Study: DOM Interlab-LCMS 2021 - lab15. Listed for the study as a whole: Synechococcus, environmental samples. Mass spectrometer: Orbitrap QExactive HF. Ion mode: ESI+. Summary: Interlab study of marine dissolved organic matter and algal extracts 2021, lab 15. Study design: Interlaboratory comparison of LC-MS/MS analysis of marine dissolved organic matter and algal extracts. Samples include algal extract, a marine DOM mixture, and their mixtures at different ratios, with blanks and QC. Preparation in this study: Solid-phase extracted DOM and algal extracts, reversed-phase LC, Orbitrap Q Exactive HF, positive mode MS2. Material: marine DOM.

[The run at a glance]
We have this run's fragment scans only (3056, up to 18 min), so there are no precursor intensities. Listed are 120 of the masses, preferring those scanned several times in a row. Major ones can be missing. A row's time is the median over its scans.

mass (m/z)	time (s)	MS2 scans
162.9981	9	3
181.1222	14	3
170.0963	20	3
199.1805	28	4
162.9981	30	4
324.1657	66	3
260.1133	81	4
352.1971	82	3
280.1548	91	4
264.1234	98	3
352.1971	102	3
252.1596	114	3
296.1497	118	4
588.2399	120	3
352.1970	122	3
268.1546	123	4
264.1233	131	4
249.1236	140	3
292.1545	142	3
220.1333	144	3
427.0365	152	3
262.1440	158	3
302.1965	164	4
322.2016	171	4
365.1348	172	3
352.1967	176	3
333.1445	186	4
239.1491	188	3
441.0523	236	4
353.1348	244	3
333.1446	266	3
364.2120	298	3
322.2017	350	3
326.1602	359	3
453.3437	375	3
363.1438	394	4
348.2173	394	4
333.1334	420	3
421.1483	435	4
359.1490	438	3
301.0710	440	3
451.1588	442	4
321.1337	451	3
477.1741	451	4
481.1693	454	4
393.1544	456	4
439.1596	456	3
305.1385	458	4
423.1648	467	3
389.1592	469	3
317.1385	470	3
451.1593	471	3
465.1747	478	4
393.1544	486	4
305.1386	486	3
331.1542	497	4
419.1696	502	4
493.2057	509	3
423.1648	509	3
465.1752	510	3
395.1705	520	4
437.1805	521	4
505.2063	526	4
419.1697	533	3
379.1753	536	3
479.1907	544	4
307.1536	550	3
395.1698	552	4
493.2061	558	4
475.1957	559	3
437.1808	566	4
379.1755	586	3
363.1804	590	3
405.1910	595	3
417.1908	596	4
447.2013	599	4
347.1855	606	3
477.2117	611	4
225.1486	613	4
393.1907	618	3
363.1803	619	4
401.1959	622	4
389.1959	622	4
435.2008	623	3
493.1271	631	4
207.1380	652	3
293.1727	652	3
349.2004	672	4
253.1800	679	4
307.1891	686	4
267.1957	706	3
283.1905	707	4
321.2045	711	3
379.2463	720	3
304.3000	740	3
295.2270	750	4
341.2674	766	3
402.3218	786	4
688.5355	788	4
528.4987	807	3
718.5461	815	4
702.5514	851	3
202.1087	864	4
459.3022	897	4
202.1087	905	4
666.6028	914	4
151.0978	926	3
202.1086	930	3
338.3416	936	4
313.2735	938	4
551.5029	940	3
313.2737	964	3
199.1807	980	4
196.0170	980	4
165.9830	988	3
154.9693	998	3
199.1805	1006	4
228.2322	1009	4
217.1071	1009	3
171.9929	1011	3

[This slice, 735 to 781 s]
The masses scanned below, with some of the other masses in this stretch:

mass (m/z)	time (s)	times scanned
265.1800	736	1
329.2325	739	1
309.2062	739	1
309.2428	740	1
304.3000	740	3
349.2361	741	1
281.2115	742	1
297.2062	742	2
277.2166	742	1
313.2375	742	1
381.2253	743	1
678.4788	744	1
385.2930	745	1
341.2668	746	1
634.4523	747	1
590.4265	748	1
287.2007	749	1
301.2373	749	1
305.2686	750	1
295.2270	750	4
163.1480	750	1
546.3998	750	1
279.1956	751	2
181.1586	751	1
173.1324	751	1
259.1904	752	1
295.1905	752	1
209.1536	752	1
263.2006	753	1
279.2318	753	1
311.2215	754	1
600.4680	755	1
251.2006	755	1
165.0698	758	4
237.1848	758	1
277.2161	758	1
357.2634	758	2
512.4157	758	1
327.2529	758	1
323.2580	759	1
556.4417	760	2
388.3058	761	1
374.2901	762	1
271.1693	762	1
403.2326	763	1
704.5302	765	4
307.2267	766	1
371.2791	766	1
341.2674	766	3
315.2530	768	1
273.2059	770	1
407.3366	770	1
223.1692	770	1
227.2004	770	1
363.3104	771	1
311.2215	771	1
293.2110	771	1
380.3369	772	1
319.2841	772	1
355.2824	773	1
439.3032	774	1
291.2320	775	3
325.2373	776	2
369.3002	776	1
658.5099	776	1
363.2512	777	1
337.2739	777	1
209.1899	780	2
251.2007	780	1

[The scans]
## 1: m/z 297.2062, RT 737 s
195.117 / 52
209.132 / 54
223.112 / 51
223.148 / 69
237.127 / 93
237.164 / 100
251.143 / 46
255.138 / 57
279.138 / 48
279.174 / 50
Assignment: Ion formula probably C17H29O4+. This ion alone may not settle the call.

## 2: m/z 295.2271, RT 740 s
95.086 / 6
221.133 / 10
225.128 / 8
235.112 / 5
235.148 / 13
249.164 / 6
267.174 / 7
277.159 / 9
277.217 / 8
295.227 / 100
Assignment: Ion formula probably C18H31O3+.

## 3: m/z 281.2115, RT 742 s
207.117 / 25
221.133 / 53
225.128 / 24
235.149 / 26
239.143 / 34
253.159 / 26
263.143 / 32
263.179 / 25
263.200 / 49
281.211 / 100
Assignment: Composition C17H29O3+; not identified further.

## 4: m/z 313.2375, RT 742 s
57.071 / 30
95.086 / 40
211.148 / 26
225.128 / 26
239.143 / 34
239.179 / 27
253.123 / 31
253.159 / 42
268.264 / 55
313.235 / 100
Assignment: Ion formula probably C18H33O4+. A better scan would help confirm this.

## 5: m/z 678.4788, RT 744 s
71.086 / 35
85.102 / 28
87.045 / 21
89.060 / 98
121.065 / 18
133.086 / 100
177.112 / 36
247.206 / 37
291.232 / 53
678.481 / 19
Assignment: Composition C35H68NO11+; not identified further. Estimated probability 0.99.
Peaks: m/z 71.086 C5H11+; m/z 85.102 C6H13+; m/z 87.045 C4H7O2+; m/z 89.060 C4H9O2+; m/z 121.065 C8H9O+; m/z 133.086 C6H13O3+; m/z 177.112 C8H17O4+; m/z 247.206 C17H27O+; m/z 291.232 C19H31O2+; m/z 678.481 precursor

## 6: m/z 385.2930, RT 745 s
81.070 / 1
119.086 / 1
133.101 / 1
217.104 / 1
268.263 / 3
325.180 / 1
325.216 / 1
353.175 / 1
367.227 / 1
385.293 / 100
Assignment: By mass alone: 133.101 C10H13+, 119.086 C9H11+, 81.070 C6H9+. No formula scored well. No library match.

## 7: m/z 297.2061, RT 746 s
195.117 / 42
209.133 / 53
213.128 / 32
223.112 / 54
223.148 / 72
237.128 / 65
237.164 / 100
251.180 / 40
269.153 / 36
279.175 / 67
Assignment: Composition C17H29O4+; not identified further. This ion alone may not settle the call.

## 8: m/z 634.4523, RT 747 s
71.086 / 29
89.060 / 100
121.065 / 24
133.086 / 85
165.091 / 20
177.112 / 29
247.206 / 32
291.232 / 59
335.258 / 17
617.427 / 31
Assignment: Composition C33H64NO10+; not identified further. Estimated probability 1.00.
Peaks: m/z 71.086 C5H11+; m/z 89.060 C4H9O2+; m/z 121.065 C8H9O+; m/z 133.086 C6H13O3+; m/z 165.091 C10H13O2+; m/z 177.112 C8H17O4+; m/z 247.206 C17H27O+; m/z 291.232 C19H31O2+; m/z 335.258 C21H35O3+; m/z 617.427 C33H61O10+ (NH3 lost)

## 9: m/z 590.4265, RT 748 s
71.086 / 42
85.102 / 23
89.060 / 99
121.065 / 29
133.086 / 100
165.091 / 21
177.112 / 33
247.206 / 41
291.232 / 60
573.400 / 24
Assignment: Composition C31H60NO9+; not identified further. Estimated probability 1.00.
Peaks: m/z 71.086 C5H11+; m/z 85.102 C6H13+; m/z 121.065 C8H9O+; m/z 165.091 C10H13O2+; m/z 247.206 C17H27O+; m/z 291.232 C19H31O2+; m/z 573.400 C31H57O9+ (NH3 lost)

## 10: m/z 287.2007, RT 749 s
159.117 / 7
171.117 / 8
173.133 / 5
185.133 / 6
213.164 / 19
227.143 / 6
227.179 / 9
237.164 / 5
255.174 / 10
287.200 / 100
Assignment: Composition C19H27O2+; not identified further. Estimated probability 1.00.
Peaks: m/z 159.117 C12H15+ (C7H12O2 lost); m/z 171.117 C13H15+ (C6H12O2 lost); m/z 173.133 C13H17+ (C6H10O2 lost); m/z 185.133 C14H17+ (C5H10O2 lost); m/z 213.164 C16H21+ (C3H6O2 lost); m/z 227.143 C16H19O+ (C3H8O lost); m/z 227.179 C17H23+ (C2H4O2 lost); m/z 237.164 C18H21+; m/z 255.174 C18H23O+ (CH4O lost); m/z 287.200 precursor

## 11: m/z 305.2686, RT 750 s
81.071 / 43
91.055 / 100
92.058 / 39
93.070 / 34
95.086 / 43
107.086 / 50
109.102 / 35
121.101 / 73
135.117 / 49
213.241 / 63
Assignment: Ion formula probably C17H37O4+. Estimated probability 0.53.
Peaks: m/z 81.071 C6H9+; m/z 91.055 C7H7+; m/z 93.070 C7H9+; m/z 95.086 C7H11+; m/z 107.086 C8H11+; m/z 109.102 C8H13+; m/z 121.101 C9H13+; m/z 135.117 C10H15+

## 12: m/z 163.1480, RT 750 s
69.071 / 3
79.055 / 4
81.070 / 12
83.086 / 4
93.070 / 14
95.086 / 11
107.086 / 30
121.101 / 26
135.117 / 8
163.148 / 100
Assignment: Composition C12H19+; not identified further. Estimated probability 1.00.
Peaks: m/z 69.071 C5H9+ (C7H10 lost); m/z 79.055 C6H7+ (C6H12 lost); m/z 81.070 C6H9+ (C6H10 lost); m/z 83.086 C6H11+ (C6H8 lost); m/z 93.070 C7H9+ (C5H10 lost); m/z 95.086 C7H11+ (C5H8 lost); m/z 107.086 C8H11+ (C4H8 lost); m/z 121.101 C9H13+ (C3H6 lost); m/z 135.117 C10H15+ (C2H4 lost); m/z 163.148 precursor

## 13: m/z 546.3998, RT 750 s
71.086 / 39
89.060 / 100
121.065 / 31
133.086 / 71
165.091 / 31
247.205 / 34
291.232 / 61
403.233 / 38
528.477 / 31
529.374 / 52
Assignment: Composition C29H56NO8+; not identified further. Estimated probability 1.00.
Peaks: m/z 71.086 C5H11+; m/z 121.065 C8H9O+; m/z 165.091 C10H13O2+; m/z 291.232 C19H31O2+; m/z 403.233 C20H35O8+ (C9H21N lost); m/z 529.374 C29H53O8+ (NH3 lost)

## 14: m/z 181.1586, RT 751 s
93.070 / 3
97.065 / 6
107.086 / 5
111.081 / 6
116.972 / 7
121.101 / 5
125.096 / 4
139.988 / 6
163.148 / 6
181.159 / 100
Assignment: Composition C12H21O+; not identified further. Estimated probability 1.00.
Peaks: m/z 93.070 C7H9+ (C5H12O lost); m/z 97.065 C6H9O+ (C6H12 lost); m/z 107.086 C8H11+ (C4H10O lost); m/z 111.081 C7H11O+ (C5H10 lost); m/z 121.101 C9H13+ (C3H8O lost); m/z 125.096 C8H13O+ (C4H8 lost); m/z 163.148 C12H19+ (H2O lost); m/z 181.159 precursor

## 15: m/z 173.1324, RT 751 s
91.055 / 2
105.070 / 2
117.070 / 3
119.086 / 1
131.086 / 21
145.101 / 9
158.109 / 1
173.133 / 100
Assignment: Composition C13H17+; not identified further. Estimated probability 0.99.
Peaks: m/z 91.055 C7H7+ (C6H10 lost); m/z 105.070 C8H9+ (C5H8 lost); m/z 117.070 C9H9+ (C4H8 lost); m/z 119.086 C9H11+ (C4H6 lost); m/z 131.086 C10H11+ (C3H6 lost); m/z 145.101 C11H13+ (C2H4 lost); m/z 173.133 precursor

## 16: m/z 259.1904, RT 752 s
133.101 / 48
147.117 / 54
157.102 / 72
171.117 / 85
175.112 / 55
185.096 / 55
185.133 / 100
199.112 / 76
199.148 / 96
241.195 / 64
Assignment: C14H27O4+; most likely C14H26O4 as [M+H]+. No structure assigned.

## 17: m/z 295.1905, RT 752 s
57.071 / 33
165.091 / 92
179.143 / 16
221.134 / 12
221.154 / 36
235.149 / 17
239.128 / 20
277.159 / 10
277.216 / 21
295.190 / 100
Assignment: C17H27O4+; most likely C17H26O4 as [M+H]+. No structure assigned. Estimated probability 0.81.
Peaks: m/z 57.071 C4H9+; m/z 165.091 C10H13O2+ (C7H14O2 lost); m/z 179.143 C12H19O+ (C5H8O3 lost); m/z 221.154 C14H21O2+ (C3H6O2 lost); m/z 239.128 C13H19O4+ (C4H8 lost); m/z 295.190 precursor

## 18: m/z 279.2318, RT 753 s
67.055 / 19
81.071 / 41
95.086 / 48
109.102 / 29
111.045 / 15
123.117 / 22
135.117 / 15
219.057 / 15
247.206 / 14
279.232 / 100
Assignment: Composition C18H31O2+; not identified further. Estimated probability 0.99.
Peaks: m/z 67.055 C5H7+; m/z 81.071 C6H9+ (C12H22O2 lost); m/z 95.086 C7H11+ (C11H20O2 lost); m/z 109.102 C8H13+ (C10H18O2 lost); m/z 111.045 C6H7O2+ (C12H24 lost); m/z 123.117 C9H15+ (C9H16O2 lost); m/z 135.117 C10H15+ (C8H16O2 lost); m/z 247.206 C17H27O+ (CH4O lost); m/z 279.232 precursor

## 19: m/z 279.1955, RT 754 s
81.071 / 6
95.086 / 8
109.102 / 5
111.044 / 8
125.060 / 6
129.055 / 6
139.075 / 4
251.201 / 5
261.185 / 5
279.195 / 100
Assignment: Composition C17H27O3+; not identified further. Estimated probability 0.97.
Peaks: m/z 81.071 C6H9+ (C11H18O3 lost); m/z 95.086 C7H11+ (C10H16O3 lost); m/z 109.102 C8H13+ (C9H14O3 lost); m/z 111.044 C6H7O2+ (C11H20O lost); m/z 125.060 C7H9O2+ (C10H18O lost); m/z 129.055 C6H9O3+ (C11H18 lost); m/z 139.075 C8H11O2+ (C9H16O lost); m/z 251.201 C16H27O2+ (CO lost); m/z 261.185 C17H25O2+ (H2O lost); m/z 279.195 precursor

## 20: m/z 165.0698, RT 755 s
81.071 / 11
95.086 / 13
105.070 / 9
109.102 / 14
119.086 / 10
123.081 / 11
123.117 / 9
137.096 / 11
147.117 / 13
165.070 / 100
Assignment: No formula scored well. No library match.

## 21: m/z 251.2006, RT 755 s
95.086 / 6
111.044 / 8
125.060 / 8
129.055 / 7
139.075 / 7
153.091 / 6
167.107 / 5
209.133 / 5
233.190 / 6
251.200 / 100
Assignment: Composition C16H27O2+; not identified further. Estimated probability 1.00.
Peaks: m/z 95.086 C7H11+ (C9H16O2 lost); m/z 111.044 C6H7O2+ (C10H20 lost); m/z 125.060 C7H9O2+ (C9H18 lost); m/z 139.075 C8H11O2+ (C8H16 lost); m/z 153.091 C9H13O2+ (C7H14 lost); m/z 167.107 C10H15O2+ (C6H12 lost); m/z 233.190 C16H25O+ (H2O lost); m/z 251.200 precursor

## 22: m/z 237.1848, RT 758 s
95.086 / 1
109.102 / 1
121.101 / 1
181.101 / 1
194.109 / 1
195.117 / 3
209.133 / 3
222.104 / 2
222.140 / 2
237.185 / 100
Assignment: C15H25O2+; most likely C15H24O2 as [M+H]+. No structure assigned.

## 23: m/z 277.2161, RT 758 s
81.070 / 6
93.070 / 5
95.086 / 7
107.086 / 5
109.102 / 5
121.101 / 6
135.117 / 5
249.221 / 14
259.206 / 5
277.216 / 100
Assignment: Composition C18H29O2+; not identified further. Estimated probability 1.00.
Peaks: m/z 81.070 C6H9+ (C12H20O2 lost); m/z 93.070 C7H9+ (C11H20O2 lost); m/z 95.086 C7H11+ (C11H18O2 lost); m/z 107.086 C8H11+ (C10H18O2 lost); m/z 109.102 C8H13+ (C10H16O2 lost); m/z 121.101 C9H13+ (C9H16O2 lost); m/z 135.117 C10H15+ (C8H14O2 lost); m/z 259.206 C18H27O+ (H2O lost); m/z 277.216 precursor

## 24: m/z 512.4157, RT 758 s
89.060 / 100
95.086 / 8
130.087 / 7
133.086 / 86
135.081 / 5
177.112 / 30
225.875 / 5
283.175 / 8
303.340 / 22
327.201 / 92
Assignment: C26H58NO8+; most likely C26H54O8 as [M+NH4]+. No structure assigned. Estimated probability 0.93. Class: Organooxygen compounds.
Peaks: m/z 89.060 C4H9O2+; m/z 95.086 C7H11+; m/z 133.086 C6H13O3+; m/z 135.081 C9H11O+; m/z 177.112 C8H17O4+; m/z 327.201 C14H31O8+ (C12H27N lost)

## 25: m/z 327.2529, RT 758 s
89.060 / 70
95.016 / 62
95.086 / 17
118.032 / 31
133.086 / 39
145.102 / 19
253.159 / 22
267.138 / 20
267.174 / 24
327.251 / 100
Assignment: Composition C19H35O4+; not identified further. This ion alone may not settle the call. Estimated probability 0.91.
Peaks: m/z 95.086 C7H11+; m/z 145.102 C11H13+; m/z 327.251 precursor

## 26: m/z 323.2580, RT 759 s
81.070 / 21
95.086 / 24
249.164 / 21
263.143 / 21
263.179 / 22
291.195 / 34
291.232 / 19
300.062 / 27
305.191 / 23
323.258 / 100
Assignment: Composition C20H35O3+; not identified further.

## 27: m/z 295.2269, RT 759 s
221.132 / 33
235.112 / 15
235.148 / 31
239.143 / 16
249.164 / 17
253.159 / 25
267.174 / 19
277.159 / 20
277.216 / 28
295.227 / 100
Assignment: Ion formula probably C18H31O3+.

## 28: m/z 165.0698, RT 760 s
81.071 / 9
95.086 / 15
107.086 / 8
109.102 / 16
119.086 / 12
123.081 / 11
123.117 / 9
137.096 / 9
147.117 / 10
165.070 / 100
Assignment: No formula scored well. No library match.

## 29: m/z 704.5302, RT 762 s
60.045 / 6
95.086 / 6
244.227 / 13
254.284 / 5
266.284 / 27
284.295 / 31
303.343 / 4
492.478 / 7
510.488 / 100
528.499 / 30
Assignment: [M+H]+ of C38H73NO10; a weak lead is Alpha-Galactouronosylceramide II, CCCCCCCCCCCCCCCC(O)C(COC1OC(C(=O)O)C(O)C(O)C1O)NC(=O)C(O)CCCCCCCCCCCC or something close to it. Estimated probability 0.69. Class: Sphingolipids.
Peaks: m/z 60.045 C2H6NO+; m/z 95.086 C7H11+; m/z 244.227 C14H30NO2+; m/z 254.284 C17H36N+; m/z 266.284 C18H36N+; m/z 284.295 C18H38NO+; m/z 492.478 C32H62NO2+; m/z 510.488 C32H64NO3+ (C6H10O7 lost); m/z 528.499 C32H66NO4+ (C6H8O6 lost)

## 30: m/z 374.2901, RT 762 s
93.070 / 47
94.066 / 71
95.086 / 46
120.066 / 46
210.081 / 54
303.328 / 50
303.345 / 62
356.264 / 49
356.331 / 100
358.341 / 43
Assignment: Ion formula probably C20H40NO5+. This ion alone may not settle the call.

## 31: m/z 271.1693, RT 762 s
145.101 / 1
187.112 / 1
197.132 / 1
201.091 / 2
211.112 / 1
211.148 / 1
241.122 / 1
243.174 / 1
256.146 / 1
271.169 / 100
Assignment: Composition C18H23O2+; not identified further. Estimated probability 0.99.
Peaks: m/z 145.101 C11H13+ (C7H10O2 lost); m/z 187.112 C13H15O+ (C5H8O lost); m/z 201.091 C13H13O2+ (C5H10 lost); m/z 211.112 C15H15O+ (C3H8O lost); m/z 211.148 C16H19+ (C2H4O2 lost); m/z 241.122 C16H17O2+ (C2H6 lost); m/z 256.146 C17H20O2+•; m/z 271.169 precursor

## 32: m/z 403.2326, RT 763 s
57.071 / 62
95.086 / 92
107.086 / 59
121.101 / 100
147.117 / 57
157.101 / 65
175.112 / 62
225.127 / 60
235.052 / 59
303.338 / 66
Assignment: Ion formula probably C20H35O8+. Estimated probability 0.59.
Peaks: m/z 57.071 C4H9+; m/z 95.086 C7H11+; m/z 107.086 C8H11+; m/z 121.101 C9H13+; m/z 147.117 C11H15+; m/z 157.101 C12H13+; m/z 175.112 C12H15O+

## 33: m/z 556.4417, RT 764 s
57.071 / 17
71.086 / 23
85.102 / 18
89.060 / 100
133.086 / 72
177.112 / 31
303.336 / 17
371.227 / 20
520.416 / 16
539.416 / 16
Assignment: Composition C28H62NO9+; not identified further. Estimated probability 1.00. Class: Organooxygen compounds.
Peaks: m/z 57.071 C4H9+; m/z 71.086 C5H11+; m/z 85.102 C6H13+; m/z 89.060 C4H9O2+; m/z 133.086 C6H13O3+; m/z 177.112 C8H17O4+; m/z 539.416 C28H59O9+ (NH3 lost)

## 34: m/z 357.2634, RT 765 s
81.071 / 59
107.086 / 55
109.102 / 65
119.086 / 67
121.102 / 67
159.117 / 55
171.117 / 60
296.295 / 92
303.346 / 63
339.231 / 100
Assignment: Ion formula probably C20H37O5+. Estimated probability 0.83.
Peaks: m/z 81.071 C6H9+; m/z 107.086 C8H11+; m/z 109.102 C8H13+; m/z 119.086 C9H11+; m/z 121.102 C9H13+; m/z 159.117 C12H15+; m/z 171.117 C13H15+
Ranked candidates for C20H36O5 [M+H]+: Lagochilin, CC1CCC2C(C)(CO)C(O)CCC2(C)C12CCC(CO)(CCO)O2: 21%; CC1CCC2C(C)(CO)C(O)CCC2(C)C12CCC(CO)CC(O)O2: 3%; not listed: 76%

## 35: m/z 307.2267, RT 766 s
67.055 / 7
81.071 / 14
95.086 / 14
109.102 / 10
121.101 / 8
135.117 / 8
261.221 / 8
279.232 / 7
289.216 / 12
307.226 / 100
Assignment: Composition C19H31O3+; not identified further. Estimated probability 1.00.
Peaks: m/z 67.055 C5H7+; m/z 81.071 C6H9+; m/z 95.086 C7H11+; m/z 109.102 C8H13+ (C11H18O3 lost); m/z 121.101 C9H13+ (C10H18O3 lost); m/z 135.117 C10H15+ (C9H16O3 lost); m/z 261.221 C18H29O+ (CH2O2 lost); m/z 279.232 C18H31O2+ (CO lost); m/z 307.226 precursor

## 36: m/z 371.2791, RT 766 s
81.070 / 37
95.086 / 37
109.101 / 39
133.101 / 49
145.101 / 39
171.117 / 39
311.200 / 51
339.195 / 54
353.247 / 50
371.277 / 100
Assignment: Ion formula probably C21H39O5+. The call may need more than this one scan. Estimated probability 0.63.
Peaks: m/z 81.070 C6H9+; m/z 95.086 C7H11+; m/z 109.101 C8H13+; m/z 133.101 C10H13+; m/z 145.101 C11H13+; m/z 171.117 C13H15+; m/z 371.277 precursor

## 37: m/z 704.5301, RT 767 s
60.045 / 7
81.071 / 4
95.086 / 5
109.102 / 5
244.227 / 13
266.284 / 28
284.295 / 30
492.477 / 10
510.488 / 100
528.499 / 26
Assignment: [M+H]+ of C38H73NO10; a weak lead is Alpha-Galactouronosylceramide II, CCCCCCCCCCCCCCCC(O)C(COC1OC(C(=O)O)C(O)C(O)C1O)NC(=O)C(O)CCCCCCCCCCCC or something close to it. Estimated probability 0.70.
Peaks: m/z 60.045 C2H6NO+; m/z 81.071 C6H9+; m/z 95.086 C7H11+; m/z 109.102 C8H13+; m/z 244.227 C14H30NO2+; m/z 266.284 C18H36N+; m/z 284.295 C18H38NO+; m/z 492.477 C32H62NO2+; m/z 510.488 C32H64NO3+ (C6H10O7 lost); m/z 528.499 C32H66NO4+ (C6H8O6 lost)

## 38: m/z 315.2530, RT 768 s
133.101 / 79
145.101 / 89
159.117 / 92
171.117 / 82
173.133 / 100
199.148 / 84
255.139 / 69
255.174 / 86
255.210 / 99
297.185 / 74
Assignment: C18H35O4+; most likely C18H34O4 as [M+H]+. No structure assigned.

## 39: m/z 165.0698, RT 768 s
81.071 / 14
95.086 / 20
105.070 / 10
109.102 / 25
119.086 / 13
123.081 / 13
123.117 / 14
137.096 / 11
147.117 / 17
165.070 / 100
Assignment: No formula scored well. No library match.

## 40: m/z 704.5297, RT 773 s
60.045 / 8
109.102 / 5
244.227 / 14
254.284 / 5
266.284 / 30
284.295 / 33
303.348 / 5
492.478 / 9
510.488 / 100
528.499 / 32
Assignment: [M+H]+ of C38H73NO10; a weak lead is Alpha-Galactouronosylceramide II, CCCCCCCCCCCCCCCC(O)C(COC1OC(C(=O)O)C(O)C(O)C1O)NC(=O)C(O)CCCCCCCCCCCC or something close to it. Estimated probability 0.69. Class: Sphingolipids.
Peaks: m/z 60.045 C2H6NO+; m/z 109.102 C8H13+; m/z 244.227 C14H30NO2+; m/z 266.284 C18H36N+; m/z 284.295 C18H38NO+; m/z 492.478 C32H62NO2+; m/z 510.488 C32H64NO3+ (C6H10O7 lost); m/z 528.499 C32H66NO4+ (C6H8O6 lost)

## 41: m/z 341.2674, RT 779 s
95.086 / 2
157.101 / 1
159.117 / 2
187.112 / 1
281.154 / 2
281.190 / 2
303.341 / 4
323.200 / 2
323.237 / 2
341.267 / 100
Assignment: Ion formula probably C18H38NaO4+. This ion alone may not settle the call.

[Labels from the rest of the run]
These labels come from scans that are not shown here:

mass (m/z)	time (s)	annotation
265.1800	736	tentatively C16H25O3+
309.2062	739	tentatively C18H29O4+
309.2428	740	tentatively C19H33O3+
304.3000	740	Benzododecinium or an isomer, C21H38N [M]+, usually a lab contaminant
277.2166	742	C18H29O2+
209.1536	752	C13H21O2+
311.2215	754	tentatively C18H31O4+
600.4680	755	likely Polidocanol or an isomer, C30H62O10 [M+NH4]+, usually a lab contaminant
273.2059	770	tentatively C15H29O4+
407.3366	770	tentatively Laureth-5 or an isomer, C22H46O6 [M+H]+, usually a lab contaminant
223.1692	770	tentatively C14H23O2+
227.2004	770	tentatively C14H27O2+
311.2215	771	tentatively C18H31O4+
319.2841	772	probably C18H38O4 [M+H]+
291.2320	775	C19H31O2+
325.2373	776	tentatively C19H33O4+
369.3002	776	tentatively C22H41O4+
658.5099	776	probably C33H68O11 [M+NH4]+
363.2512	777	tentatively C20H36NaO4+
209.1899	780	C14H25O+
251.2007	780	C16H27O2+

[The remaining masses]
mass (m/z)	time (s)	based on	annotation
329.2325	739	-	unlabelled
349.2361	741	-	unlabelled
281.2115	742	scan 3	probably C17H29O3+
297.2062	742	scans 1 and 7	tentatively C17H29O4+
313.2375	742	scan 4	tentatively C18H33O4+
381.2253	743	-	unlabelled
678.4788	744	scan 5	C35H68NO11+
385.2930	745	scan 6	unlabelled
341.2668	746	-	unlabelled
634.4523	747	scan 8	C33H64NO10+
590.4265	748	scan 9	C31H60NO9+
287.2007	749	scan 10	C19H27O2+
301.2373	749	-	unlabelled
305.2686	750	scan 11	tentatively C17H37O4+
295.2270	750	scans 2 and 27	tentatively C18H31O3+
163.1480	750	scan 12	C12H19+
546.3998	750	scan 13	C29H56NO8+
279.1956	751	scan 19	C17H27O3+
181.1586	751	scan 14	C12H21O+
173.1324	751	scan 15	C13H17+
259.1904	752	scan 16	probably C14H26O4 [M+H]+
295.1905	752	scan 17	probably C17H26O4 [M+H]+
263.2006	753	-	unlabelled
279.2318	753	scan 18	C18H31O2+
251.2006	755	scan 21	C16H27O2+
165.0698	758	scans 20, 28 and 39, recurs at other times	unlabelled (perhaps background, or a peak's tail)
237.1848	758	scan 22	probably C15H24O2 [M+H]+
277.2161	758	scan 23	C18H29O2+
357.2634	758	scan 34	tentatively C20H37O5+
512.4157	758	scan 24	probably C26H54O8 [M+NH4]+
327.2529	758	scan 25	probably C19H35O4+
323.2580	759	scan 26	probably C20H35O3+
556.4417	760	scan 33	C28H62NO9+
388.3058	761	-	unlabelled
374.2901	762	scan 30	tentatively C20H40NO5+
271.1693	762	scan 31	C18H23O2+
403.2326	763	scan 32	tentatively C20H35O8+
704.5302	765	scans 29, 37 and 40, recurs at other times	tentatively Alpha-Galactouronosylceramide II or an isomer, C38H73NO10 [M+H]+ (perhaps background, or a peak's tail)
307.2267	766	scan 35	C19H31O3+
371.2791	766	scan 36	tentatively C21H39O5+
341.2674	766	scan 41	tentatively C18H38NaO4+
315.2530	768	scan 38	probably C18H34O4 [M+H]+
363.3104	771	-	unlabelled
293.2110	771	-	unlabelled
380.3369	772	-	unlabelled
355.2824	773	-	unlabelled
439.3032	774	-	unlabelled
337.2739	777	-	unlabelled